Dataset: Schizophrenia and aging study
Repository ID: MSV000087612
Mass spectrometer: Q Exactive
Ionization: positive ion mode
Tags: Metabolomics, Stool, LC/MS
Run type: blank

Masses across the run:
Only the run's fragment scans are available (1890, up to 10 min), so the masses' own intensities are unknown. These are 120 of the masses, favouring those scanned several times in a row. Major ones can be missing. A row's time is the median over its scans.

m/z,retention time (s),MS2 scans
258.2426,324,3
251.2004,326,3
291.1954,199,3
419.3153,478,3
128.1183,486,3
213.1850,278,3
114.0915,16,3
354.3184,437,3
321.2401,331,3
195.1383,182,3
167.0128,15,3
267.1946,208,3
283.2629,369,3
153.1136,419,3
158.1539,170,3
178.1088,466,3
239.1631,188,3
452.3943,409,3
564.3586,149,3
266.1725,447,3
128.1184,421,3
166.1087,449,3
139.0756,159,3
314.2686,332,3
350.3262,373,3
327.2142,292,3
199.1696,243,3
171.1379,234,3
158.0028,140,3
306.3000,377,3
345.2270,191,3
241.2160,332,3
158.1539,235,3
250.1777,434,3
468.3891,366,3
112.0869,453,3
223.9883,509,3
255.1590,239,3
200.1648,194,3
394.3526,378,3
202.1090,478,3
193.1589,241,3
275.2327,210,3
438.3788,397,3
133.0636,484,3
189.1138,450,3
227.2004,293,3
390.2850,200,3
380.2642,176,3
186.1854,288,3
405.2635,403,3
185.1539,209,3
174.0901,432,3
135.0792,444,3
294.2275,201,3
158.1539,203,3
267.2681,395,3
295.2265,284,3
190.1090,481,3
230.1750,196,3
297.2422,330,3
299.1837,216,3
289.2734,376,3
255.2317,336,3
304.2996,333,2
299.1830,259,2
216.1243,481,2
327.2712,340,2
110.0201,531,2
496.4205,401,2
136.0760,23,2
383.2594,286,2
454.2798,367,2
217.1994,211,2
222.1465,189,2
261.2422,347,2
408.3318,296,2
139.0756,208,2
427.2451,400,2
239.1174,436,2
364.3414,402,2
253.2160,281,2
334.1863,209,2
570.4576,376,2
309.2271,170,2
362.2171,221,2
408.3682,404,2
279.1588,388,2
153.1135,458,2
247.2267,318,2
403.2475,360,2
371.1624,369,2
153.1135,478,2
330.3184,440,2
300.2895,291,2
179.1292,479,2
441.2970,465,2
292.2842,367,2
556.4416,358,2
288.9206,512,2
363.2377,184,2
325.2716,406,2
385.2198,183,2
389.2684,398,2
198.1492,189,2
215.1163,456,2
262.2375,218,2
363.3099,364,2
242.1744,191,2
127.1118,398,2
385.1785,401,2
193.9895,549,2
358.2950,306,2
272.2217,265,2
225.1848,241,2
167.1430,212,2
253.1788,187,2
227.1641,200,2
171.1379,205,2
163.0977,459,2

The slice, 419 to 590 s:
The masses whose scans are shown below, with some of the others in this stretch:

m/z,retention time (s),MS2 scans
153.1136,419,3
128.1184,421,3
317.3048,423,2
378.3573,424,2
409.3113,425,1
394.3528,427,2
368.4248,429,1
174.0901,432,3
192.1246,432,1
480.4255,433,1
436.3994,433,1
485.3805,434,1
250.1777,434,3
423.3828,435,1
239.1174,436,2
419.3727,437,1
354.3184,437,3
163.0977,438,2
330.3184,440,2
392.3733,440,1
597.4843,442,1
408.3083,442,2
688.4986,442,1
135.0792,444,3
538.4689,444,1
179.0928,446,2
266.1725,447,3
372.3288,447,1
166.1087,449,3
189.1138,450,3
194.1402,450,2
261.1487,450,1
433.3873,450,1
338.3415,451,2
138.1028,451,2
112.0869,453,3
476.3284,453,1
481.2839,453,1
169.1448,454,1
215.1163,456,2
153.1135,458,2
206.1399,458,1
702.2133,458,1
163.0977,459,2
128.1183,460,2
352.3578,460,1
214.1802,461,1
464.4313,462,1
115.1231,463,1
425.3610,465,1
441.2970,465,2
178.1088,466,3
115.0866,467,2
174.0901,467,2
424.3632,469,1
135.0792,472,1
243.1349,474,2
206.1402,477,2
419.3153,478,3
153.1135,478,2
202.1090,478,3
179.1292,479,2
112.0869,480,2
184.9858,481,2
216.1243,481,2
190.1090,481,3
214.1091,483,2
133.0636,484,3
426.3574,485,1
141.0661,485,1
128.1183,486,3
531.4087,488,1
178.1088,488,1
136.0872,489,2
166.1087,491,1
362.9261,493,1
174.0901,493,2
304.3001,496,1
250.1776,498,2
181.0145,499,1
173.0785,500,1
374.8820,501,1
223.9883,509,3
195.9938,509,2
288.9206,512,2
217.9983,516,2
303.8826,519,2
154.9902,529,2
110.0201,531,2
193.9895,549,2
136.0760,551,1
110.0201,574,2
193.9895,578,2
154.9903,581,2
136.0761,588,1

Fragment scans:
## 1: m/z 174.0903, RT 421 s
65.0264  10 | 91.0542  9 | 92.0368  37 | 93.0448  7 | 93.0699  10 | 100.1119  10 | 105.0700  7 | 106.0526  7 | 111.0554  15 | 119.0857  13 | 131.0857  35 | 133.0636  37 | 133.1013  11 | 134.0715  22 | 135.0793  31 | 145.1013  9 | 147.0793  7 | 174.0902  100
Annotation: Mass differences fit HCN to 147.0793, HNCO to 131.0857. Low-mass fragments fit 134.0715 C7H8N3+, 131.0857 C10H11+, 119.0857 C9H11+, 100.1119 C6H14N+, 93.0699 C7H9+.

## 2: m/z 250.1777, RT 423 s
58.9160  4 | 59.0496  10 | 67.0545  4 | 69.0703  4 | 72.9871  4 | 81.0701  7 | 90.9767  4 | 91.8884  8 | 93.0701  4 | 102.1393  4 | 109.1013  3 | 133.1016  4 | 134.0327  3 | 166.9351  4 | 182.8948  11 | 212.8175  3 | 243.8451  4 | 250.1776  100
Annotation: Composition C13H25NNaO2+; not identified further. Another ion of the same compound would help confirm this.

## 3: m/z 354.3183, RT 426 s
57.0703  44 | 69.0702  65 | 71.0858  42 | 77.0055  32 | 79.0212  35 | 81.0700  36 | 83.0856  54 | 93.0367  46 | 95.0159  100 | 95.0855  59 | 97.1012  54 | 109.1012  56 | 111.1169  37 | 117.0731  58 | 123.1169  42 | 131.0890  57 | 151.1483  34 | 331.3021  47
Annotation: Low-mass fragments fit 109.1012 C8H13+, 97.1012 C7H13+, 95.0855 C7H11+, 83.0856 C6H11+, 69.0702 C5H9+.

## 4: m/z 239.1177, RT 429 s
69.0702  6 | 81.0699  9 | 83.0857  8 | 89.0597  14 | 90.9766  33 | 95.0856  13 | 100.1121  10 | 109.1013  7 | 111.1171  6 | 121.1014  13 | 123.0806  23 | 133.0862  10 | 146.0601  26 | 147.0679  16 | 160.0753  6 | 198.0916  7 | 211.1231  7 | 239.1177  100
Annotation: Mass differences fit CO to 211.1231. Ion formula probably C15H15N2O+. This scan alone may not settle the call.

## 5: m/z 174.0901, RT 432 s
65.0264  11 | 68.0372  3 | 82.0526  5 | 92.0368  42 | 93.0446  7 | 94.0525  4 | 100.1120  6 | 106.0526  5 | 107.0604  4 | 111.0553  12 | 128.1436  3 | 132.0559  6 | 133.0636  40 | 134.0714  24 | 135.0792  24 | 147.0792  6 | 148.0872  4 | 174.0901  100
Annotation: Mass differences fit HCN to 147.0792. Low-mass fragments fit 134.0714 C7H8N3+, 132.0559 C7H6N3+, 107.0604 C6H7N2+, 100.1120 C6H14N+.

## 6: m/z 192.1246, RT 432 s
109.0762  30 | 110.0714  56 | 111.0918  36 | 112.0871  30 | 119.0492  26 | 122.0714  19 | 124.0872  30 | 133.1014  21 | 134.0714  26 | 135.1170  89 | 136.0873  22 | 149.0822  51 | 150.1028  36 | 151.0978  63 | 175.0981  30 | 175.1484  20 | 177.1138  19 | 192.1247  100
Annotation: Mass differences fit NH3 to 175.0981. Ion formula probably C9H14N5+. Confidence 0.88.

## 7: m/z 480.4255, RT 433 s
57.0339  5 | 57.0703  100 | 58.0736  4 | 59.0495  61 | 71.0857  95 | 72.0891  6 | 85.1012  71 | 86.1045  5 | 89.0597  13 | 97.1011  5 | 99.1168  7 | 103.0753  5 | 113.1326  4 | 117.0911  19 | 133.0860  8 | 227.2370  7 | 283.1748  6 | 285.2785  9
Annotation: [M+NH4]+ of C26H54O6; a weak lead is CCCCCCCCCCCCCOCC(C)OCC(C)OCC(C)OCCOCCO or something close to it. Confidence 0.51. Class: Organooxygen compounds.
Ranked candidates for C26H54O6 [M+NH4]+:
CCCCCCCCCCCCCOCC(C)OCC(C)OCC(C)OCCOCCO 0.35
CCCCCCCCCCCCCCOCC(C)OCC(C)OCCOCCOCCO 0.05
none of these 0.60

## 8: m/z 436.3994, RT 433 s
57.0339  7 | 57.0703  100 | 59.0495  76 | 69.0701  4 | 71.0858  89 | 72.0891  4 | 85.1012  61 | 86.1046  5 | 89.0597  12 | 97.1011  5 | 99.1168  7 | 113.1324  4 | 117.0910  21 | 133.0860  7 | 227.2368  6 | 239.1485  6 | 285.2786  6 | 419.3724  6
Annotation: Assigned ions: 117.0910 C6H13O2+, 99.1168 C7H15+, 85.1012 C6H13+, 71.0858 C5H11+, 59.0495 C3H7O+, 57.0703 C4H9+. [M+NH4]+ of C24H50O5; a weak lead is CCCCCCCCCCCCOCC(C)OCC(C)OCC(C)OCC(C)O or something close to it. Confidence 0.57. Class: Organooxygen compounds.

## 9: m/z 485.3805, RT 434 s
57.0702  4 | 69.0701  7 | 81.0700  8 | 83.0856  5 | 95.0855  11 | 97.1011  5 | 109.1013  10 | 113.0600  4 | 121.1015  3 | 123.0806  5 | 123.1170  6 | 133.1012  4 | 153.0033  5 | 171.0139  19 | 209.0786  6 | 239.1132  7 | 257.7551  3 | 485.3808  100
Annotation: Elutes with scan 7, and together they fit one molecule, C26H54O6, as [M+NH4]+ there and [M+Na]+ here. So this ion is probably C26H54NaO6+.

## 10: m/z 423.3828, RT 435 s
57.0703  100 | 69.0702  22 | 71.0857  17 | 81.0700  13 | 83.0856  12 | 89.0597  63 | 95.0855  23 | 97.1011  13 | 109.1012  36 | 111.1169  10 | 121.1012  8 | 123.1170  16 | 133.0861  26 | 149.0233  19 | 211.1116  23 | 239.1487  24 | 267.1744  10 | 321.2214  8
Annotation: C27H51O3+; most likely C27H50O3 as [M+H]+. No structure assigned. Confidence 0.85.

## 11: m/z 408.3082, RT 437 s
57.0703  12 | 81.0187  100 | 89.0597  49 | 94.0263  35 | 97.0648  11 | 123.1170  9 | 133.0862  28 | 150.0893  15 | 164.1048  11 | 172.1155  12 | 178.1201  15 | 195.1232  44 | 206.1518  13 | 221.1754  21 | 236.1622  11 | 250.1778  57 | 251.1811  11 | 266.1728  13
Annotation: Peaks explained: 250.1778 C13H25NNaO2+, 94.0263 C3H5NNaO+. Ion formula probably C22H43NNaO4+. Confidence 0.67.

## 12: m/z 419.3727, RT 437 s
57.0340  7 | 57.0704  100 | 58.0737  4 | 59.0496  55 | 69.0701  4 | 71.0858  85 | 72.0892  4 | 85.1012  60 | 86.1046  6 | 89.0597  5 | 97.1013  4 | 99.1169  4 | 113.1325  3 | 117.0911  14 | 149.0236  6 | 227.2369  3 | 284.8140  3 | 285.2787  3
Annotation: Appears at about the same time as scan 8, and the two masses fit one molecule, C24H50O5, as [M+NH4]+ there and [M+H]+ here. [M+H]+ of C24H50O5; a weak lead is CCCCCCCCCCCCOCC(C)OCC(C)OCC(C)OCC(C)O or something close to it. Confidence 0.54.

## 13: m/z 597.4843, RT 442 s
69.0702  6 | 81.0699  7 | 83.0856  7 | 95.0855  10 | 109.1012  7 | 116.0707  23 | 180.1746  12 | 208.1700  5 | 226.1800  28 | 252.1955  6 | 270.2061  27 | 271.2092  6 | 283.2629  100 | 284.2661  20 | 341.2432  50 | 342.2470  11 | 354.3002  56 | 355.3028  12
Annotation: Low-mass fragments fit 116.0707 C5H10NO2+, 109.1012 C8H13+, 95.0855 C7H11+, 83.0856 C6H11+, 81.0699 C6H9+. Ranked ion formulas (unconfirmed): C34H65N2O6+, score 0.34.

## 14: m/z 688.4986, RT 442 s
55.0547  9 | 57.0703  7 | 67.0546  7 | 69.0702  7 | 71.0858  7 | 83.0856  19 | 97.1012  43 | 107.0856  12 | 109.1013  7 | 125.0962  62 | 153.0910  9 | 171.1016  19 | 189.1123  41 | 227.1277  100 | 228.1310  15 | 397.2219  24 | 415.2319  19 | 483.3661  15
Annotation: Ion formula probably C37H70NO10+.

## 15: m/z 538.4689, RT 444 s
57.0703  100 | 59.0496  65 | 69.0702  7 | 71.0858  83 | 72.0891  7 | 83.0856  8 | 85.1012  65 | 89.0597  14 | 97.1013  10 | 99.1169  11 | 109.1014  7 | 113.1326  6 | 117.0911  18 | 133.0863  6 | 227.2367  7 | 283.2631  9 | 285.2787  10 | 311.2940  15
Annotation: C29H64NO7+; most likely C29H60O7 as [M+NH4]+. No structure assigned. Confidence 0.89. Class: Organooxygen compounds.
Ranked candidates for C29H60O7 [M+NH4]+:
CCCCCCCCCCCCCOCC(C)OCC(C)OCC(C)OCC(C)OCCOCCO 0.25
CCCCCCCCCCCCCCOCC(C)OCC(C)OCC(C)OCCOCCOCCO 0.04
CCCCCCCCCCCCCCCOCC(C)OCC(C)OCCOCCOCCOCCO 0.03
none of these 0.68

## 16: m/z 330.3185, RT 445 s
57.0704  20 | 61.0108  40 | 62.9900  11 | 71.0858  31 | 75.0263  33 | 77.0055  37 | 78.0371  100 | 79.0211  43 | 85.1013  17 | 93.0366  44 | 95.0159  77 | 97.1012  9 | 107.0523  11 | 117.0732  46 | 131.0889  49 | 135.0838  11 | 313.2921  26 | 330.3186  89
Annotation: Mass differences fit NH3 to 313.2921. Low-mass fragments fit 97.1012 C7H13+, 85.1013 C6H13+, 71.0858 C5H11+, 57.0704 C4H9+.

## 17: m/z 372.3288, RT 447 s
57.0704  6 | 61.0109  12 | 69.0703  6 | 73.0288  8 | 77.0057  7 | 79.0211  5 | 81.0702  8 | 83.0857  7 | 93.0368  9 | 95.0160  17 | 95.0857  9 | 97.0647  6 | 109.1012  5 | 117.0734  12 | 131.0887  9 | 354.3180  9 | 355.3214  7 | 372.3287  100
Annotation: Mass differences fit H2O to 354.3180. Low-mass fragments fit 97.0647 C6H9O+, 95.0857 C7H11+, 83.0857 C6H11+, 81.0702 C6H9+, 73.0288 C3H5O2+.

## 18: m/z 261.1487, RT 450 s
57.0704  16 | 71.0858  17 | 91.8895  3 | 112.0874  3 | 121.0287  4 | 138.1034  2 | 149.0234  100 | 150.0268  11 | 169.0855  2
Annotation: Tentatively MEHP, CCCCC(CC)COC(=O)c1ccccc1C(=O)O (C16H22O4, [M+H-H2O]+). Confidence 0.65. Class: Benzene and substituted derivatives.
Ranked candidates for C16H22O4 [M+H-H2O]+:
MEHP, CCCCC(CC)COC(=O)c1ccccc1C(=O)O 0.65
Octyl hydrogen phthalate, CCCCCCCCOC(=O)c1ccccc1C(=O)O 0.09
none of these 0.26

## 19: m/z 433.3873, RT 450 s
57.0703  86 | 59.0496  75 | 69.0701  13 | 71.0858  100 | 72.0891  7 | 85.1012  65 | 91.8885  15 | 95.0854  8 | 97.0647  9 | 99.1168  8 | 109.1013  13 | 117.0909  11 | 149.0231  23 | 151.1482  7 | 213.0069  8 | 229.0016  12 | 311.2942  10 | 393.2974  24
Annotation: C25H53O5+; most likely C25H52O5 as [M+H]+. No structure assigned. Confidence 0.83. Class: Organooxygen compounds.
Ranked candidates for C25H52O5 [M+H]+:
CCCCCCCCCCCCCOCC(C)OCC(C)OCC(C)OCC(C)O (in silico) 0.16
none of these 0.84

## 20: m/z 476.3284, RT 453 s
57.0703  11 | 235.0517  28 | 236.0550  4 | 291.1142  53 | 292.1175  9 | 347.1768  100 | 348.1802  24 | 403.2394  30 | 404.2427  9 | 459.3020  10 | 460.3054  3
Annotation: Fragments: 347.1768 C20H28O3P+, 291.1142 C16H20O3P+. Tentatively bis(2,4-ditert-butylphenyl) hydrogen phosphite, CC(C)(C)c1ccc(OP(O)Oc2ccc(C(C)(C)C)cc2C(C)(C)C)c(C(C)(C)C)c1 (C28H43O3P, [M+NH4]+). Confidence 0.59. Class: Benzene and substituted derivatives.
Ranked candidates for C28H43O3P [M+NH4]+:
bis(2,4-ditert-butylphenyl) hydrogen phosphite, CC(C)(C)c1ccc(OP(O)Oc2ccc(C(C)(C)C)cc2C(C)(C)C)c(C(C)(C)C)c1 0.59
none of these 0.41

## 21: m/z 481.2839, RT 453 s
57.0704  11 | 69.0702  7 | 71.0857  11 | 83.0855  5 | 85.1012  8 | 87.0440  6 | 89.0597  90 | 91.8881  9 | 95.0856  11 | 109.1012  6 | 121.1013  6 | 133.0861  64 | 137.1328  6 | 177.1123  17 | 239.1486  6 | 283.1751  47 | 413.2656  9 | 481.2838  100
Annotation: Elutes with scan 20, and together they fit one molecule, C28H43O3P, as [M+NH4]+ there and [M+Na]+ here. That would make the ion C28H43NaO3P+.

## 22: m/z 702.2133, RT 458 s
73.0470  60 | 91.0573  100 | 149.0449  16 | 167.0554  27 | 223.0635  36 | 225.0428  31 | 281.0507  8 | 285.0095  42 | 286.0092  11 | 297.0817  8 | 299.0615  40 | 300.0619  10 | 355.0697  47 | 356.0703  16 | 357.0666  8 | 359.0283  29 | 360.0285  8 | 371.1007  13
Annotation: Likely siloxane background ion. Confidence 0.95.

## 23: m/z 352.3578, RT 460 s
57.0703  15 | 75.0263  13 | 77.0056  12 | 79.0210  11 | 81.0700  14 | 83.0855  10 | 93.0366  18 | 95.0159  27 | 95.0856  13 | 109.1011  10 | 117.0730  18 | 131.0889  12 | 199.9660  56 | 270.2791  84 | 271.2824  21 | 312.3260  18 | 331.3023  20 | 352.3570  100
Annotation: Low-mass fragments fit 109.1011 C8H13+, 95.0856 C7H11+, 83.0855 C6H11+, 81.0700 C6H9+, 57.0703 C4H9+.

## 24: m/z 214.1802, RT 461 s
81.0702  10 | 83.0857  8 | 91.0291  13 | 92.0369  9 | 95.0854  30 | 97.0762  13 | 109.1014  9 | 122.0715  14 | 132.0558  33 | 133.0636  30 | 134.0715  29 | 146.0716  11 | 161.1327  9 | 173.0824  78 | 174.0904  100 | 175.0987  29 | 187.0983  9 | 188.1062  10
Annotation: Ion formula probably C12H24NO2+. The call may need more than this one scan. Much of the strong signal is not assigned to this ion.

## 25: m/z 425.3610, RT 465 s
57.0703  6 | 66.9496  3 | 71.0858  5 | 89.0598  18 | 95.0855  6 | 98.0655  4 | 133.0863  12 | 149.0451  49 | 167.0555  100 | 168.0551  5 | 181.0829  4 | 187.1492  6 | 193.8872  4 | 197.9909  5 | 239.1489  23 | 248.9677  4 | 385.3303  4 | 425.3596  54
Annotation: Likely siloxane background ion. Confidence 0.95.

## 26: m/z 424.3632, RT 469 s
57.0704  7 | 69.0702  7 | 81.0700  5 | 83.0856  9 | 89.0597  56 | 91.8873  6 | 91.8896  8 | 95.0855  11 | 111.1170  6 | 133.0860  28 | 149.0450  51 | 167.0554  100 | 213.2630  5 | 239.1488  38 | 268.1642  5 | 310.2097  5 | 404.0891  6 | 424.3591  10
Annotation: [M+NH4]+ of C22H46O6; probably Laureth-5, CCCCCCCCCCCCOCCOCCOCCOCCOCCO or a near isomer. Confidence 0.77.

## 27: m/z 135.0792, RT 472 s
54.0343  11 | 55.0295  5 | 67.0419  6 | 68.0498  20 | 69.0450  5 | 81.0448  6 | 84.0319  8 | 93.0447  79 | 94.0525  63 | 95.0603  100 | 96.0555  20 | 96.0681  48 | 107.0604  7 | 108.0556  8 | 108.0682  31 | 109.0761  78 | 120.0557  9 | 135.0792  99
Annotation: Mass differences fit HCN to 108.0682. Low-mass fragments fit 120.0557 C6H6N3+, 96.0555 C4H6N3+, 95.0603 C5H7N2+, 93.0447 C5H5N2+, 68.0498 C4H6N+.

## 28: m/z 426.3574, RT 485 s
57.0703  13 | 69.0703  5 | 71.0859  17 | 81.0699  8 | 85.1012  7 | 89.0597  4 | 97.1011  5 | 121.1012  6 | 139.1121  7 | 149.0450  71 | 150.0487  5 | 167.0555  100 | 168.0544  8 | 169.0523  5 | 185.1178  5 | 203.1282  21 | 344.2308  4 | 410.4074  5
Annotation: Low-mass fragments fit 149.0450 C5H9O5+, 85.1012 C6H13+, 81.0699 C6H9+, 71.0859 C5H11+, 57.0703 C4H9+.

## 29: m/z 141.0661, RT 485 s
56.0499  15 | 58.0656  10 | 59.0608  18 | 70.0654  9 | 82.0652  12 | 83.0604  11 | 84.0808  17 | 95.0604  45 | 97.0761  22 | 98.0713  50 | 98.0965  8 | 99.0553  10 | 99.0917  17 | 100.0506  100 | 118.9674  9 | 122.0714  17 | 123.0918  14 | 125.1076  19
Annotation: Mass differences fit C2H2O to 99.0553, CO2 to 97.0761, CH2O2 to 95.0604. C6H9N2O2+; most likely C6H8N2O2 as [M+H]+. No structure assigned.

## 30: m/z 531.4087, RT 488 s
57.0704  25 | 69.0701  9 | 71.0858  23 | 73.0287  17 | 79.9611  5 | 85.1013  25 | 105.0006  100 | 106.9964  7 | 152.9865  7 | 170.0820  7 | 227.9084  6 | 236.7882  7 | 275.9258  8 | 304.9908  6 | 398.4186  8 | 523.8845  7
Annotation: Ion formula probably C30H59O5S+. Confidence 0.66.
Ranked candidates for C30H58O5S [M+H]+:
Didodecyl 3,3'-sulphinylbispropionate, CCCCCCCCCCCCOC(=O)CC[S+]([O-])CCC(=O)OCCCCCCCCCCCC 0.28
CCCCCCCCCCCCOC(=O)CCSCCC(=O)OCCCCCCCCCCCCO (in silico) 0.03
none of these 0.69

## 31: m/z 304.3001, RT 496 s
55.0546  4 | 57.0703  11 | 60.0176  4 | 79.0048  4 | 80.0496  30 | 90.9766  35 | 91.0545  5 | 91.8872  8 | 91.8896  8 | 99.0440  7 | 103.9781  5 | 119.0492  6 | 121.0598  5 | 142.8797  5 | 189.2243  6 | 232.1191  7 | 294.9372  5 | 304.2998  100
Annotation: Low-mass fragments fit 99.0440 C5H7O2+, 91.0545 C7H7+, 80.0496 C5H6N+, 57.0703 C4H9+, 55.0546 C4H7+.

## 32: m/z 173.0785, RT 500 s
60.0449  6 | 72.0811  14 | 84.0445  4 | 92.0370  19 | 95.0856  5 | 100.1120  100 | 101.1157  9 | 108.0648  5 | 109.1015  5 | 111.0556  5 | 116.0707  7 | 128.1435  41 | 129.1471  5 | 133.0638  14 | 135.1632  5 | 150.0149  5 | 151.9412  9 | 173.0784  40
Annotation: Low-mass fragments fit 116.0707 C5H10NO2+.

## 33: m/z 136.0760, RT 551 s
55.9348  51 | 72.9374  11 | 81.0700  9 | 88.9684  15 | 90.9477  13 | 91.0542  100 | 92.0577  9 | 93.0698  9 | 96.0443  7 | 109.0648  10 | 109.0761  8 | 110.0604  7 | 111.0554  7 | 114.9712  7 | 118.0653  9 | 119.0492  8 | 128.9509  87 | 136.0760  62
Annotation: Mass differences fit HCN to 109.0648, CH3NO to 91.0542. Composition C8H10NO+; not identified further.

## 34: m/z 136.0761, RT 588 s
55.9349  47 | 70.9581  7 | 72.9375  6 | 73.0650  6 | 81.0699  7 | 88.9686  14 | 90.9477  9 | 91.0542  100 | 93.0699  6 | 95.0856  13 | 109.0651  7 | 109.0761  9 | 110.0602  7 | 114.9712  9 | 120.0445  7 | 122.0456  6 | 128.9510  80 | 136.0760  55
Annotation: Mass differences fit CH3NO to 91.0542. Composition C8H10NO+; not identified further.

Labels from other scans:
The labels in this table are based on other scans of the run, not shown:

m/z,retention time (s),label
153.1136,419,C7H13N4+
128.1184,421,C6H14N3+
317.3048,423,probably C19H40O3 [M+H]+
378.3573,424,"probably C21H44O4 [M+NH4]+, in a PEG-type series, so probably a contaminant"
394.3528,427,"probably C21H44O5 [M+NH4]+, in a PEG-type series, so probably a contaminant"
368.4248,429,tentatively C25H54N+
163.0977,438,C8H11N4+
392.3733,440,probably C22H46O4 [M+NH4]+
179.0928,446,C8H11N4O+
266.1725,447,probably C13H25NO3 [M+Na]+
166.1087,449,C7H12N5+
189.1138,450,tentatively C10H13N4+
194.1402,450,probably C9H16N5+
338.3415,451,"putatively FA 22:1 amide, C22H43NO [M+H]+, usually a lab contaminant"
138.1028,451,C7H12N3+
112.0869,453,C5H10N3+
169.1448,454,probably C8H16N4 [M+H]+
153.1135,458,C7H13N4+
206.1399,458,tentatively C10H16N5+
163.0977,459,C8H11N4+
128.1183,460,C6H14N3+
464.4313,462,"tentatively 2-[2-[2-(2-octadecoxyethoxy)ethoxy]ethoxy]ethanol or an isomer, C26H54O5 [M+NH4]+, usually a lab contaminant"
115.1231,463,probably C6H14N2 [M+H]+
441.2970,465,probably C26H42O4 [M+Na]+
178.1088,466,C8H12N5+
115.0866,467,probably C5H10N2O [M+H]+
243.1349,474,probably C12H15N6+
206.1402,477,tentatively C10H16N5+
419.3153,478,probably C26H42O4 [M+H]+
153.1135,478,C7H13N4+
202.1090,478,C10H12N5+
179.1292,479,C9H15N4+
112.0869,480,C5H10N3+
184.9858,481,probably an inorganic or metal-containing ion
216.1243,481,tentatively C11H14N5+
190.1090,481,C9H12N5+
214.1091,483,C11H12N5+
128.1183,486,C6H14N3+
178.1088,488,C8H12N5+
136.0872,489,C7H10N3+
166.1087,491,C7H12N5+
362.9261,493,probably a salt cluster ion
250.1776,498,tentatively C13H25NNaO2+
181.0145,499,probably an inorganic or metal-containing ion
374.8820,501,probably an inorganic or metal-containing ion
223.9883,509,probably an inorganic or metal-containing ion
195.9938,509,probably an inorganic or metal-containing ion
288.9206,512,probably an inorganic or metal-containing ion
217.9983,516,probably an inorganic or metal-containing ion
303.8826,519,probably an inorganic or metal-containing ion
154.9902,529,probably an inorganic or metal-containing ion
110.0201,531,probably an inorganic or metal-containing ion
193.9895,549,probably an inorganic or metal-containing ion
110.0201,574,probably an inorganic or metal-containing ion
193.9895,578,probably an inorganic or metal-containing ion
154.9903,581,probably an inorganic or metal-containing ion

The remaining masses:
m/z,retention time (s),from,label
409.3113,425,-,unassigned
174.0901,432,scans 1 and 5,unassigned
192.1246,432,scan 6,tentatively C9H14N5+
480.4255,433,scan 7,"tentatively CCCCCCCCCCCCCOCC(C)OCC(C)OCC(C)OCCOCCO or an isomer, C26H54O6 [M+NH4]+, usually a lab contaminant"
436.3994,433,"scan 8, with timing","probably [M+NH4]+ of the molecule that gives 419.3727 (tentatively CCCCCCCCCCCCOCC(C)OCC(C)OCC(C)OCC(C)O or an isomer), usually a lab contaminant"
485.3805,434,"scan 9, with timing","probably [M+Na]+ of the molecule that gives 480.4255 (tentatively CCCCCCCCCCCCCOCC(C)OCC(C)OCC(C)OCCOCCO or an isomer), usually a lab contaminant"
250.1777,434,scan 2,probably C13H25NNaO2+
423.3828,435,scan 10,probably C27H50O3 [M+H]+
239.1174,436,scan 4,tentatively C15H15N2O+
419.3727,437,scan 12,"tentatively CCCCCCCCCCCCOCC(C)OCC(C)OCC(C)OCC(C)O or an isomer, C24H50O5 [M+H]+, usually a lab contaminant"
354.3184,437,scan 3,unassigned
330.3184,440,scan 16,unassigned
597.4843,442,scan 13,unassigned
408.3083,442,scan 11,tentatively C22H43NNaO4+
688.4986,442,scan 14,tentatively C37H70NO10+
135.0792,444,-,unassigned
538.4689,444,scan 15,probably C29H60O7 [M+NH4]+
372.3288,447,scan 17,unassigned
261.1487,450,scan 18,"tentatively MEHP, C16H22O4 [M+H-H2O]+, usually a lab contaminant"
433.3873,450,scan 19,probably C25H52O5 [M+H]+
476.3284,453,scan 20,"tentatively bis(2,4-ditert-butylphenyl) hydrogen phosphite, C28H43O3P [M+NH4]+, usually a lab contaminant"
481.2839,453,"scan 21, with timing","probably [M+Na]+ of the molecule that gives 476.3284 (C28H43O3P), usually a lab contaminant"
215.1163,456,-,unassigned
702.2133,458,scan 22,probably a siloxane background ion
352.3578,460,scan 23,unassigned
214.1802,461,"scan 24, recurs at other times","tentatively C12H24NO2+ (the spectrum may be mixed) (perhaps background, or a peak's tail)"
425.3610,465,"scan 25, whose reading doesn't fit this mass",unassigned
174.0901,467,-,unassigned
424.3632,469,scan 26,"likely Laureth-5 or an isomer, C22H46O6 [M+NH4]+, usually a lab contaminant"
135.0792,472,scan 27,unassigned
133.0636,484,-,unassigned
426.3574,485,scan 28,unassigned
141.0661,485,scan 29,probably C6H8N2O2 [M+H]+
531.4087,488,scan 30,tentatively C30H59O5S+
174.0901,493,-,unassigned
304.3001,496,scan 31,unassigned
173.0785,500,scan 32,unassigned
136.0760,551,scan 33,probably C8H10NO+
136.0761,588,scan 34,probably C8H10NO+

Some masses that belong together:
- At 433 s, 2 masses probably come from one molecule, tentatively CCCCCCCCCCCCCOCC(C)OCC(C)OCC(C)OCCOCCO or an isomer (C26H54O6), usually a lab contaminant: 480.4255 [M+NH4]+ and 485.3805 [M+Na]+.
- At 437 s, 2 masses probably come from one molecule, tentatively CCCCCCCCCCCCOCC(C)OCC(C)OCC(C)OCC(C)O or an isomer (C24H50O5), usually a lab contaminant: 419.3727 [M+H]+ and 436.3994 [M+NH4]+.
- At 453 s, 2 masses probably come from one molecule, tentatively bis(2,4-ditert-butylphenyl) hydrogen phosphite (C28H43O3P), usually a lab contaminant: 476.3284 [M+NH4]+ and 481.2839 [M+Na]+.